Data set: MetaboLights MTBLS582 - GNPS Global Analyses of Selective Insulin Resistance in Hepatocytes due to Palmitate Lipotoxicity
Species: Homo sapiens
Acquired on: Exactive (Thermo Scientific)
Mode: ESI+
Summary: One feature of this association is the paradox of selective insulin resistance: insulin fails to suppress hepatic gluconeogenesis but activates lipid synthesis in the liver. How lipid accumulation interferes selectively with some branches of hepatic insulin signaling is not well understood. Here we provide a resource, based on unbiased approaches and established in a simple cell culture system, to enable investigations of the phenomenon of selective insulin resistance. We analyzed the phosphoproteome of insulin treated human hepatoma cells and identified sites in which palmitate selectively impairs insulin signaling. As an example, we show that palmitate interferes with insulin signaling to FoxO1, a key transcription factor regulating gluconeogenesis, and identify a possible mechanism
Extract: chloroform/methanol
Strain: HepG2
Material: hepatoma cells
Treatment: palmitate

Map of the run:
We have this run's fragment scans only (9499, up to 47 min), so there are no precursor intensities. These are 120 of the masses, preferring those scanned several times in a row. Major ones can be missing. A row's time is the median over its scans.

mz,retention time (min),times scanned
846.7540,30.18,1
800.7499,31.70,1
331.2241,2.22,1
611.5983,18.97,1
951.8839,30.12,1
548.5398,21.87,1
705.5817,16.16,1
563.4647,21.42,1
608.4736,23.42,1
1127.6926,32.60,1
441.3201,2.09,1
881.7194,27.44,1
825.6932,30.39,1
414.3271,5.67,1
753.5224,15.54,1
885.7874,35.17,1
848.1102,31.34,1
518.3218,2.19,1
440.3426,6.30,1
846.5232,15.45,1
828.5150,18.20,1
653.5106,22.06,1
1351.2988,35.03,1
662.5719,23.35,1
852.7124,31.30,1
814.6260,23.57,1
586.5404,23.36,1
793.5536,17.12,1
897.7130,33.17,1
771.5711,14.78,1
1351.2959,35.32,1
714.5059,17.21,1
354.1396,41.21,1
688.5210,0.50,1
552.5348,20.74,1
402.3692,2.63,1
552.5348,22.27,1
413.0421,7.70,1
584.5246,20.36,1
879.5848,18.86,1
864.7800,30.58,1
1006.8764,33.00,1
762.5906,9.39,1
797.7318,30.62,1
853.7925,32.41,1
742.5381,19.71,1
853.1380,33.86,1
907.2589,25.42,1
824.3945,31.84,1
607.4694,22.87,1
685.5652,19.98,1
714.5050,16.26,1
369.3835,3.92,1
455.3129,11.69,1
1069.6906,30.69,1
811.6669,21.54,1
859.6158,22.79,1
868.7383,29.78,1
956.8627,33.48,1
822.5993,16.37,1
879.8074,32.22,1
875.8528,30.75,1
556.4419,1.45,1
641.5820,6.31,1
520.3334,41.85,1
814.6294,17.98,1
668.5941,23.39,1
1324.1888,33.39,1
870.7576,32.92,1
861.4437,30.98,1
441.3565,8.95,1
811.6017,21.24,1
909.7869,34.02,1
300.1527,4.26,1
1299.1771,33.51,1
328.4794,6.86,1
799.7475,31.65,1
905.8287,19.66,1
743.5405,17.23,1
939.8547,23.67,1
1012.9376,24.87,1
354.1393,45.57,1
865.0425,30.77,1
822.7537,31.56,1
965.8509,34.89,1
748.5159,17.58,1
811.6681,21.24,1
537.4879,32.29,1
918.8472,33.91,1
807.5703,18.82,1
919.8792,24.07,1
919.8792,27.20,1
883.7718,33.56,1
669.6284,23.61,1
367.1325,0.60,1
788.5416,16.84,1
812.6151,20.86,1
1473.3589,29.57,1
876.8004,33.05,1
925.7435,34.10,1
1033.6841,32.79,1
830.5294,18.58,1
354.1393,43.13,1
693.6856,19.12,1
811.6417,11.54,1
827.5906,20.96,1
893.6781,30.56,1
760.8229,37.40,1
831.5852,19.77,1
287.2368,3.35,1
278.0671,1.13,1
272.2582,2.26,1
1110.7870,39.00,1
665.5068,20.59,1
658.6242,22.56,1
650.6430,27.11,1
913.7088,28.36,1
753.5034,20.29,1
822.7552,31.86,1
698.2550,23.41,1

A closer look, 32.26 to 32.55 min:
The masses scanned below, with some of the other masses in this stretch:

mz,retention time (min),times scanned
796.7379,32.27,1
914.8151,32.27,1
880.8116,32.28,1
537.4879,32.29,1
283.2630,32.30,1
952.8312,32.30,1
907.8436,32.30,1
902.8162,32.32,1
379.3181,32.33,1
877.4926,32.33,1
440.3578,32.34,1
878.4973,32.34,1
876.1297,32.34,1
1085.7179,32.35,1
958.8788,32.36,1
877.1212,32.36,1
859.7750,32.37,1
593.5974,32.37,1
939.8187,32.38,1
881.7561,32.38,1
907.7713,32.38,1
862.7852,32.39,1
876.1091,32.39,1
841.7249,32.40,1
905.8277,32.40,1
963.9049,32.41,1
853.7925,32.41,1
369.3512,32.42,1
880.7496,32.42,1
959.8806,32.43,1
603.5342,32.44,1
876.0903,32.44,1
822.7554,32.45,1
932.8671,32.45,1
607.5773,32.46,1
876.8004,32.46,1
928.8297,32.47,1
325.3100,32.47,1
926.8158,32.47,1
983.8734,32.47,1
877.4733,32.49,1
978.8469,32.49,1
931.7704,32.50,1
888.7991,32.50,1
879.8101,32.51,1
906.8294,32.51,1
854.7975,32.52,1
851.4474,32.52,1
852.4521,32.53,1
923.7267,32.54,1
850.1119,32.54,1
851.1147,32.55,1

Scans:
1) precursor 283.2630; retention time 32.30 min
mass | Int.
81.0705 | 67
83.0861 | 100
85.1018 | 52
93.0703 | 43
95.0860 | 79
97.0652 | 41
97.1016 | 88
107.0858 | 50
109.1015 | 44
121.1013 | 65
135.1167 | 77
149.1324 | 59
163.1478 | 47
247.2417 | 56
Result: Composition C18H35O2+; not identified further.
Peaks:
  149.1324: C11H17+
  135.1167: C10H15+
  121.1013: C9H13+
  109.1015: C8H13+
  107.0858: C8H11+
  97.1016: C7H13+
  97.0652: C6H9O+
  95.0860: C7H11+
  93.0703: C7H9+
  85.1018: C6H13+
  83.0861: C6H11+
  81.0705: C6H9+

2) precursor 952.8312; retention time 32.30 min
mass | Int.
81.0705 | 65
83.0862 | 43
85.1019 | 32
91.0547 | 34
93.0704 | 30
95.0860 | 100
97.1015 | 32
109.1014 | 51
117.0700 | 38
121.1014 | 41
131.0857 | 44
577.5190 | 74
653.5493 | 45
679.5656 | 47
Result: triacylglycerol; TG 58:6; C61H106O6; [M+NH4]+.
Peaks:
  131.0857: C10H11+
  121.1014: C9H13+
  117.0700: C9H9+
  109.1014: C8H13+
  97.1015: C7H13+
  95.0860: C7H11+
  93.0704: C7H9+
  91.0547: C7H7+
  85.1019: C6H13+
  83.0862: C6H11+
  81.0705: C6H9+

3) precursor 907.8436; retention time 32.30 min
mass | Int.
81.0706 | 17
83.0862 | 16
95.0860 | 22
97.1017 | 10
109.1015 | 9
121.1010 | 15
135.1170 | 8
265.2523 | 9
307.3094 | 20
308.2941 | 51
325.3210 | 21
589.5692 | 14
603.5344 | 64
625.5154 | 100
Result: Composition C56H111N2O6+; not identified further. Another ion of the same compound would help confirm this.
Peaks:
  625.5154: C36H69N2O6+
  603.5344: C34H71N2O6+
  589.5692: C38H73N2O2+
  135.1170: C10H15+
  121.1010: C9H13+
  109.1015: C8H13+
  97.1017: C7H13+
  95.0860: C7H11+
  83.0862: C6H11+
  81.0706: C6H9+

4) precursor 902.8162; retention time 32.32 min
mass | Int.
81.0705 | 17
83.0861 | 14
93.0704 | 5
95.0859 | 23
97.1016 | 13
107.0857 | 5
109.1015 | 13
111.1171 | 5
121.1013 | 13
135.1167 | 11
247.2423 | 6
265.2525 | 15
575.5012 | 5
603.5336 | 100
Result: triacylglycerol; TG 54:3; C57H104O6; [M+NH4]+.
Peaks:
  247.2423: C18H31+
  135.1167: C10H15+
  121.1013: C9H13+
  111.1171: C8H15+
  109.1015: C8H13+
  107.0857: C8H11+
  97.1016: C7H13+
  95.0859: C7H11+
  93.0704: C7H9+
  83.0861: C6H11+
  81.0705: C6H9+

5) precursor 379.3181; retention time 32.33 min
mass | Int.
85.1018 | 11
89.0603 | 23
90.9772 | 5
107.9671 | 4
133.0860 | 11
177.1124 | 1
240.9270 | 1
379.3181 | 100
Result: Tentative composition C22H44NaO3+.
Peaks:
  379.3181: precursor
  85.1018: C6H13+

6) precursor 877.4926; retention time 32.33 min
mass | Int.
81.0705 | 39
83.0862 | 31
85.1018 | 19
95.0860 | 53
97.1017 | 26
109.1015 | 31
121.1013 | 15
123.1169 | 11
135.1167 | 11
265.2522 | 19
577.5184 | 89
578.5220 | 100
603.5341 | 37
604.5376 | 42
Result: Low-mass fragments fit 123.1169 C9H15+, 121.1013 C9H13+, 109.1015 C8H13+, 97.1017 C7H13+, 95.0860 C7H11+, 85.1018 C6H13+, 83.0862 C6H11+, 81.0705 C6H9+.

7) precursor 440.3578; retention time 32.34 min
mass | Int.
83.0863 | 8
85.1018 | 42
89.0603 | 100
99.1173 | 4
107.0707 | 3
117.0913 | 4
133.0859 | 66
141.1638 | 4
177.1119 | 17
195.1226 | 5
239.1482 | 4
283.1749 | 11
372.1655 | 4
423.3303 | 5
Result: C22H50NO7+; most likely C22H46O7 as [M+NH4]+. No structure assigned. Class: Organooxygen compounds.
Candidates for C22H46O7 [M+NH4]+, with the chance of each:
  CCCCCCCCCCOCCOCCOCCOCCOCCOCCO: 0.45
  CC(C)CCCCCCCOCCOCCOCCOCCOCCOCCO: 0.06
  not listed: 0.49
Peaks:
  195.1226: C8H19O5+
  177.1119: C8H17O4+
  141.1638: C10H21+
  133.0859: C6H13O3+
  117.0913: C6H13O2+
  99.1173: C7H15+
  89.0603: C4H9O2+
  85.1018: C6H13+
  83.0863: C6H11+

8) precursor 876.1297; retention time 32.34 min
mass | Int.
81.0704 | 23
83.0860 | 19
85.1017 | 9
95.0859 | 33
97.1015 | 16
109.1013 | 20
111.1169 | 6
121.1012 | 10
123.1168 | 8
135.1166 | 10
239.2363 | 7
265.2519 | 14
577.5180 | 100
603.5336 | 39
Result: Low-mass fragments fit 123.1168 C9H15+, 121.1012 C9H13+, 111.1169 C8H15+, 109.1013 C8H13+, 97.1015 C7H13+, 95.0859 C7H11+, 85.1017 C6H13+, 83.0860 C6H11+, 81.0704 C6H9+.

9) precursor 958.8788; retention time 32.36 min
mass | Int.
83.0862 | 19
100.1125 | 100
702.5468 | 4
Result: Tentative composition C61H116NO6+.
Peaks:
  83.0862: C6H11+

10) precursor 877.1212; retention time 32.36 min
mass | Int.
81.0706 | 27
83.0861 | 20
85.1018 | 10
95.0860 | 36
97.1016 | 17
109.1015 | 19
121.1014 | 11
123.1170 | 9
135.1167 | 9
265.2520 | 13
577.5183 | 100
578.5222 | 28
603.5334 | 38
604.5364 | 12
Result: Low-mass fragments fit 123.1170 C9H15+, 121.1014 C9H13+, 109.1015 C8H13+, 97.1016 C7H13+, 95.0860 C7H11+, 85.1018 C6H13+, 83.0861 C6H11+, 81.0706 C6H9+.

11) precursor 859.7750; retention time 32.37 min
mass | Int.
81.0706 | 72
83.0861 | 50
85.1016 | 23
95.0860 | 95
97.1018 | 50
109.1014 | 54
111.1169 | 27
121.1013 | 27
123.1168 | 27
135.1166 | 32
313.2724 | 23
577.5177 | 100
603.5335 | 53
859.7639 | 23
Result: Composition C55H103O6+; not identified further.
Peaks:
  135.1166: C10H15+
  123.1168: C9H15+
  121.1013: C9H13+
  111.1169: C8H15+
  109.1014: C8H13+
  97.1018: C7H13+
  95.0860: C7H11+
  85.1016: C6H13+
  83.0861: C6H11+
  81.0706: C6H9+

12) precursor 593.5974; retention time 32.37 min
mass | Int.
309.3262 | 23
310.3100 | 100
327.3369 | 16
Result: Tentative composition C38H77N2O2+. The call may need more than this one scan.

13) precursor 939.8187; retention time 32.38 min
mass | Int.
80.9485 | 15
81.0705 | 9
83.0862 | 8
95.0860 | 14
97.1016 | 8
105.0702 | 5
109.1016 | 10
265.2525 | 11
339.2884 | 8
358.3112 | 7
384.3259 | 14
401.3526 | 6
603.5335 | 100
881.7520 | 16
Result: Low-mass fragments fit 109.1016 C8H13+, 105.0702 C8H9+, 97.1016 C7H13+, 95.0860 C7H11+, 83.0862 C6H11+, 81.0705 C6H9+.

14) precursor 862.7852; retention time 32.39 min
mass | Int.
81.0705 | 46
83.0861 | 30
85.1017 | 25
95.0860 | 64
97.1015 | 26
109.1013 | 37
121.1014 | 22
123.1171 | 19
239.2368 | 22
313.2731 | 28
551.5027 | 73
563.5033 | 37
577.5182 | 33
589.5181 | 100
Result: [M+NH4]+ of TG 51:2, C54H100O6 (rule-based lipid annotation).
Peaks:
  123.1171: C9H15+
  121.1014: C9H13+
  109.1013: C8H13+
  97.1015: C7H13+
  95.0860: C7H11+
  85.1017: C6H13+
  83.0861: C6H11+
  81.0705: C6H9+

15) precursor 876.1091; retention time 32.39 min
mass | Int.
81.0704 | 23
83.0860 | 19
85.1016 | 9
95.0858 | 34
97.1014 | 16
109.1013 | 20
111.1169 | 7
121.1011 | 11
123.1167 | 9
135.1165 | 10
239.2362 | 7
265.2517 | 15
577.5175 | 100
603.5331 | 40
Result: Low-mass fragments fit 111.1169 C8H15+, 109.1013 C8H13+, 97.1014 C7H13+, 95.0858 C7H11+, 85.1016 C6H13+, 83.0860 C6H11+, 81.0704 C6H9+.

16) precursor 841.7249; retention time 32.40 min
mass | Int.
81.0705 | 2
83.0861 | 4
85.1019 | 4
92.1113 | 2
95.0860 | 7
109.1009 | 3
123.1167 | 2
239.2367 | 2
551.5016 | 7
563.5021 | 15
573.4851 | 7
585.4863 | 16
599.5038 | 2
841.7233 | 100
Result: Low-mass fragments fit 123.1167 C9H15+, 95.0860 C7H11+, 85.1019 C6H13+, 83.0861 C6H11+, 81.0705 C6H9+.

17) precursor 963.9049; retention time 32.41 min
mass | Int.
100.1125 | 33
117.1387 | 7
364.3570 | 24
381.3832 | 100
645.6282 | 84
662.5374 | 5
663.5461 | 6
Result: Low-mass fragments fit 117.1387 C6H17N2+, 100.1125 C6H14N+.

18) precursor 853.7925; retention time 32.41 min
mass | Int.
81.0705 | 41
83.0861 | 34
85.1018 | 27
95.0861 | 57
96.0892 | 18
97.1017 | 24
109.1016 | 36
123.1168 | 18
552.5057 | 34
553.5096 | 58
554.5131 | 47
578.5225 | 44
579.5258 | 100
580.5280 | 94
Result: Low-mass fragments fit 123.1168 C9H15+, 109.1016 C8H13+, 97.1017 C7H13+, 95.0861 C7H11+, 85.1018 C6H13+, 83.0861 C6H11+, 81.0705 C6H9+.

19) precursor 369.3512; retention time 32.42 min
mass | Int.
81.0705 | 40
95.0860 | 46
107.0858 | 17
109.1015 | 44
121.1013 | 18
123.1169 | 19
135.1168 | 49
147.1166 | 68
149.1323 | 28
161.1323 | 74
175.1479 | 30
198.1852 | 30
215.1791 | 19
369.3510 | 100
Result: [M+H-2H2O]+ of C27H48O2; a weak lead is 5-beta-cholestan-3-beta,6-beta-diol, CC(C)CCCC(C)C1CCC2C3CC(O)C4CC(O)CCC4(C)C3CCC12C or something close to it. Class: Steroids and steroid derivatives.
Peaks:
  369.3510: precursor
  175.1479: C13H19+
  161.1323: C12H17+
  149.1323: C11H17+
  147.1166: C11H15+
  135.1168: C10H15+
  123.1169: C9H15+
  121.1013: C9H13+
  109.1015: C8H13+
  107.0858: C8H11+
  95.0860: C7H11+
  81.0705: C6H9+

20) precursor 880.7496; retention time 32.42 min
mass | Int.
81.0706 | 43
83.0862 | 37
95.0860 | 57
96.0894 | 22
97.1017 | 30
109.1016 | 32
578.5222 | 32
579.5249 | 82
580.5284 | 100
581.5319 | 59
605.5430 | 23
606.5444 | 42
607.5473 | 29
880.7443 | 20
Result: Low-mass fragments fit 109.1016 C8H13+, 97.1017 C7H13+, 95.0860 C7H11+, 83.0862 C6H11+, 81.0706 C6H9+.

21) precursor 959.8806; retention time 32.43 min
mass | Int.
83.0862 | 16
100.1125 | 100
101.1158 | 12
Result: Tentative composition C61H116NO6+. The selected precursor is its M+1 isotope peak.

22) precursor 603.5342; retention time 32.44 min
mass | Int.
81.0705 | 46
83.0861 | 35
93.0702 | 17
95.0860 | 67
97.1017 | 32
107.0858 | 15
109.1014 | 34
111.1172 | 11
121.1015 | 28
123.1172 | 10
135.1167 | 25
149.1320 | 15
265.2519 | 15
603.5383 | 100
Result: Composition C39H71O4+; not identified further.
Peaks:
  603.5383: precursor
  149.1320: C11H17+
  135.1167: C10H15+
  123.1172: C9H15+
  121.1015: C9H13+
  111.1172: C8H15+
  109.1014: C8H13+
  107.0858: C8H11+
  97.1017: C7H13+
  95.0860: C7H11+
  93.0702: C7H9+
  83.0861: C6H11+
  81.0705: C6H9+

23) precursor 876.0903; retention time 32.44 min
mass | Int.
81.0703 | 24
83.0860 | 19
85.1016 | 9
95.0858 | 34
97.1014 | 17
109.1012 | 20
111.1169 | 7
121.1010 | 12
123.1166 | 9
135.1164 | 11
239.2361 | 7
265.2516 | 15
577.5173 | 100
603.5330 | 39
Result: Low-mass fragments fit 111.1169 C8H15+, 109.1012 C8H13+, 97.1014 C7H13+, 95.0858 C7H11+, 85.1016 C6H13+, 83.0860 C6H11+, 81.0703 C6H9+.

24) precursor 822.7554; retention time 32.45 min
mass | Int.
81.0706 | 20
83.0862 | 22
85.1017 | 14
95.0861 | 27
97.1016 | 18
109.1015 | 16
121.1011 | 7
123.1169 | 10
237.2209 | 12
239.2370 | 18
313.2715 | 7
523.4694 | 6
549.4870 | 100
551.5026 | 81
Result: Lipid: TG 48:1 (C51H96O6, [M+NH4]+). Sum composition; the individual chains are not resolved.
Peaks:
  239.2370: C16H31O+
  123.1169: C9H15+
  121.1011: C9H13+
  109.1015: C8H13+
  97.1016: C7H13+
  95.0861: C7H11+
  85.1017: C6H13+
  83.0862: C6H11+
  81.0706: C6H9+

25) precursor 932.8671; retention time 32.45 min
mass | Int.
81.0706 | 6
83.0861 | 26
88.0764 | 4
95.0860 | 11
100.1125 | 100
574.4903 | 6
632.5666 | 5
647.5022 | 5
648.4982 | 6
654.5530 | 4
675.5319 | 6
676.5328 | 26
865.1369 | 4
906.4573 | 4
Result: Tentative composition C59H114NO6+. This scan alone may not settle the call.
Peaks:
  95.0860: C7H11+
  83.0861: C6H11+
  81.0706: C6H9+

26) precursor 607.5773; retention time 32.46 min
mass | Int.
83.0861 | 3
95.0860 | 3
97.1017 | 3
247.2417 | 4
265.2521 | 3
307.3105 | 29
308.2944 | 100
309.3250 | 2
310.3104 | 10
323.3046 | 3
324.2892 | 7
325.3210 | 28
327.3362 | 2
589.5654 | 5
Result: C38H75N2O3+; most likely C38H74N2O3 as [M+H]+. No structure assigned.

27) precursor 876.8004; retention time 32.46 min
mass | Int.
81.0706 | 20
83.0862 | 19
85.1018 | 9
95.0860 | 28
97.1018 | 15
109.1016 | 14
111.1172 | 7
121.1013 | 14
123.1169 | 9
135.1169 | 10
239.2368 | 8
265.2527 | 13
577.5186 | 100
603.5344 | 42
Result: [M+NH4]+ of TG 52:2, C55H102O6 (rule-based lipid annotation).
Peaks:
  265.2527: C18H33O+
  135.1169: C10H15+
  123.1169: C9H15+
  121.1013: C9H13+
  111.1172: C8H15+
  109.1016: C8H13+
  97.1018: C7H13+
  95.0860: C7H11+
  85.1018: C6H13+
  83.0862: C6H11+
  81.0706: C6H9+

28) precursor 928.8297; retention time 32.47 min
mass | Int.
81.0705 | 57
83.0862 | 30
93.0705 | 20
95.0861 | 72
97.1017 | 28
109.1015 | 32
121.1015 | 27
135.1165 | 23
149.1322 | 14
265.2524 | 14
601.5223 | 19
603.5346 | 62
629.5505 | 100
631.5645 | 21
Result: triacylglycerol; TG 56:4; C59H106O6; [M+NH4]+.
Peaks:
  601.5223: C39H69O4+
  149.1322: C11H17+
  135.1165: C10H15+
  121.1015: C9H13+
  109.1015: C8H13+
  97.1017: C7H13+
  95.0861: C7H11+
  93.0705: C7H9+
  83.0862: C6H11+
  81.0705: C6H9+

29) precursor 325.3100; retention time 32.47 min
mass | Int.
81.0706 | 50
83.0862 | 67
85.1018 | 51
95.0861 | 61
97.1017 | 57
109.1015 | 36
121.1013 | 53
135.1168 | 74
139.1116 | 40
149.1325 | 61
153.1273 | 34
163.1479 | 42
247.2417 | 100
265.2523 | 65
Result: Low-mass fragments fit 121.1013 C9H13+, 109.1015 C8H13+, 97.1017 C7H13+, 95.0861 C7H11+, 85.1018 C6H13+, 83.0862 C6H11+, 81.0706 C6H9+.

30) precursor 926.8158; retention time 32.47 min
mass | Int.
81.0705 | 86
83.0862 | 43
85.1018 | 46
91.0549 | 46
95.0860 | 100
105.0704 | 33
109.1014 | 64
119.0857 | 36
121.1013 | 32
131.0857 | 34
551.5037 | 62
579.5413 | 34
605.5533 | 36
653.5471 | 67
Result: Composition C59H108NO6+; not identified further.
Peaks:
  605.5533: C39H73O4+
  579.5413: C40H69NO+•
  551.5037: C35H67O4+
  131.0857: C10H11+
  121.1013: C9H13+
  119.0857: C9H11+
  109.1014: C8H13+
  105.0704: C8H9+
  95.0860: C7H11+
  91.0549: C7H7+
  85.1018: C6H13+
  83.0862: C6H11+
  81.0705: C6H9+

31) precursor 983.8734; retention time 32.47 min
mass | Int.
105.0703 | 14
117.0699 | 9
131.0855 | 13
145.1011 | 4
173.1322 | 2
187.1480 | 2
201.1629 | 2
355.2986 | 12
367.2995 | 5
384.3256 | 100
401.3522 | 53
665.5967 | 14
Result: Low-mass fragments fit 131.0855 C10H11+, 117.0699 C9H9+, 105.0703 C8H9+.

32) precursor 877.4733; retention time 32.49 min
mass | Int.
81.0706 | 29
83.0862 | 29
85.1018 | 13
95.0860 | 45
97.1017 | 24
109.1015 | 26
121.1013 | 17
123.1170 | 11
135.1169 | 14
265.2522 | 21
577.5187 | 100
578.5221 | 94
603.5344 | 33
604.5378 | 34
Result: Low-mass fragments fit 135.1169 C10H15+, 123.1170 C9H15+, 121.1013 C9H13+, 109.1015 C8H13+, 97.1017 C7H13+, 95.0860 C7H11+, 85.1018 C6H13+, 83.0862 C6H11+, 81.0706 C6H9+.

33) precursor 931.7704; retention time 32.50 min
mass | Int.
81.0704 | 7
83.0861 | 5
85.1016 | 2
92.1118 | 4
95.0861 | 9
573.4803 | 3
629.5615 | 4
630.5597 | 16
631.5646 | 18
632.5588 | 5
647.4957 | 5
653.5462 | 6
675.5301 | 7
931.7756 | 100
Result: C59H104NaO6+; most likely C59H104O6 as [M+Na]+. No structure assigned. Class: Glycerolipids.
Peaks:
  931.7756: precursor
  631.5646: C39H76NaO4+
  95.0861: C7H11+
  85.1016: C6H13+
  83.0861: C6H11+
  81.0704: C6H9+

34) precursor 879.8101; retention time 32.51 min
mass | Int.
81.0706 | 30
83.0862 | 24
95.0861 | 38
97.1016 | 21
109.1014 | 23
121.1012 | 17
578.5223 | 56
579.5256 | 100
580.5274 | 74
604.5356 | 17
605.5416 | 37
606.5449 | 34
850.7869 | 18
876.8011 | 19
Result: Tentative composition C54H107N2O6+. Another ion of the same compound would help confirm this.
Peaks:
  850.7869: C53H104NO6+
  605.5416: C38H71NO4+•
  121.1012: C9H13+
  109.1014: C8H13+
  97.1016: C7H13+
  95.0861: C7H11+
  83.0862: C6H11+
  81.0706: C6H9+

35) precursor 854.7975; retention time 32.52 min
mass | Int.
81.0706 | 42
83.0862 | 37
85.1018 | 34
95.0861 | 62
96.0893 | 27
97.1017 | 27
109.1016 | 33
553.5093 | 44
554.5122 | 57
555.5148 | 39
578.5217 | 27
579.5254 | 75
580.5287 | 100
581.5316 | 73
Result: Low-mass fragments fit 109.1016 C8H13+, 97.1017 C7H13+, 95.0861 C7H11+, 85.1018 C6H13+, 83.0862 C6H11+, 81.0706 C6H9+.

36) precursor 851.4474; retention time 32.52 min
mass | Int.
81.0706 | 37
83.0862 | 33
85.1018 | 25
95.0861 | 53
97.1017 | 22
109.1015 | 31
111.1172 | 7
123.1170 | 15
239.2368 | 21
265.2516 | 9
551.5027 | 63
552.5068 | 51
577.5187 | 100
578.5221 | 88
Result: Low-mass fragments fit 123.1170 C9H15+, 111.1172 C8H15+, 109.1015 C8H13+, 97.1017 C7H13+, 95.0861 C7H11+, 85.1018 C6H13+, 83.0862 C6H11+, 81.0706 C6H9+.

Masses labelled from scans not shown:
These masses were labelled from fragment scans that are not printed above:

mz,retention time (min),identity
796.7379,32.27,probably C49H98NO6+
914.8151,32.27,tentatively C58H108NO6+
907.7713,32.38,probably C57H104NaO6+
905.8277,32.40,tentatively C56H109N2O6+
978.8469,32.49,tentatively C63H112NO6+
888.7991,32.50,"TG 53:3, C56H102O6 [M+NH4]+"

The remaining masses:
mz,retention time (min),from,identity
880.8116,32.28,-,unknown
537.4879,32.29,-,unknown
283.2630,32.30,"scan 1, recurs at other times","C18H35O2+ (perhaps background, or a peak's tail)"
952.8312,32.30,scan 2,"TG 58:6, C61H106O6 [M+NH4]+"
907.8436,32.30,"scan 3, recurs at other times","probably C56H111N2O6+ (perhaps background, or a peak's tail)"
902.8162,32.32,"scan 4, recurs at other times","TG 54:3, C57H104O6 [M+NH4]+ (perhaps background, or a peak's tail)"
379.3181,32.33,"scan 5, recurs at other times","tentatively C22H44NaO3+ (perhaps background, or a peak's tail)"
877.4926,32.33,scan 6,unknown
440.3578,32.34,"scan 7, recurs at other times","probably C22H46O7 [M+NH4]+ (perhaps background, or a peak's tail)"
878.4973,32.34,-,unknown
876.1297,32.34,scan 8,unknown
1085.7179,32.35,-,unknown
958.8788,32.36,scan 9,tentatively C61H116NO6+
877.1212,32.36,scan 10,unknown
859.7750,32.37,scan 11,C55H103O6+
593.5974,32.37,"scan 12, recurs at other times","tentatively C38H77N2O2+ (perhaps background, or a peak's tail)"
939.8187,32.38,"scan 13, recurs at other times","unknown (perhaps background, or a peak's tail)"
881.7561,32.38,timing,probably [M+Na]+ of the molecule that gives 876.8004 (TG 52:2)
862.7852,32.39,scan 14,"TG 51:2, C54H100O6 [M+NH4]+"
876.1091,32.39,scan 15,unknown
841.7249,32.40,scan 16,unknown
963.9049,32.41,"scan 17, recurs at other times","unknown (perhaps background, or a peak's tail)"
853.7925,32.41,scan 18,unknown
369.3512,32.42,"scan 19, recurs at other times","tentatively 5-beta-cholestan-3-beta,6-beta-diol or an isomer, C27H48O2 [M+H-2H2O]+ (perhaps background, or a peak's tail)"
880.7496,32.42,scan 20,unknown
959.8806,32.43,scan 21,perhaps an isotope peak of C61H116NO6+
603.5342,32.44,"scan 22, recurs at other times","C39H71O4+ (perhaps background, or a peak's tail)"
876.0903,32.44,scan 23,unknown
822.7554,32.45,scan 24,"TG 48:1, C51H96O6 [M+NH4]+"
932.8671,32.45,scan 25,tentatively C59H114NO6+
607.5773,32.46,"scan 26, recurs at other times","probably C38H74N2O3 [M+H]+ (perhaps background, or a peak's tail)"
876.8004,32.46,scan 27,"TG 52:2, C55H102O6 [M+NH4]+"
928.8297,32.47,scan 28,"TG 56:4, C59H106O6 [M+NH4]+"
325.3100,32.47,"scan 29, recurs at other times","unknown (perhaps background, or a peak's tail)"
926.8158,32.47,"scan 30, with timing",probably [M+NH4]+ of the molecule that gives 931.7704 (C59H104O6)
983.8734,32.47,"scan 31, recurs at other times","unknown (perhaps background, or a peak's tail)"
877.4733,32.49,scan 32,unknown
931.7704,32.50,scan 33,probably C59H104O6 [M+Na]+
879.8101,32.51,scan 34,tentatively C54H107N2O6+
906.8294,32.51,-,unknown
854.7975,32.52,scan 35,unknown
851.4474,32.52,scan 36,unknown
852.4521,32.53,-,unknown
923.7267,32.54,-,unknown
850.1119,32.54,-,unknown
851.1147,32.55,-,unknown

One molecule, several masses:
- At 32.46 min, 2 masses probably come from one molecule, TG 52:2 (C55H102O6): 876.8004 [M+NH4]+ and 881.7561 [M+Na]+.
- At 32.50 min, 2 masses probably come from one molecule, C59H104O6: 931.7704 [M+Na]+ and 926.8158 [M+NH4]+.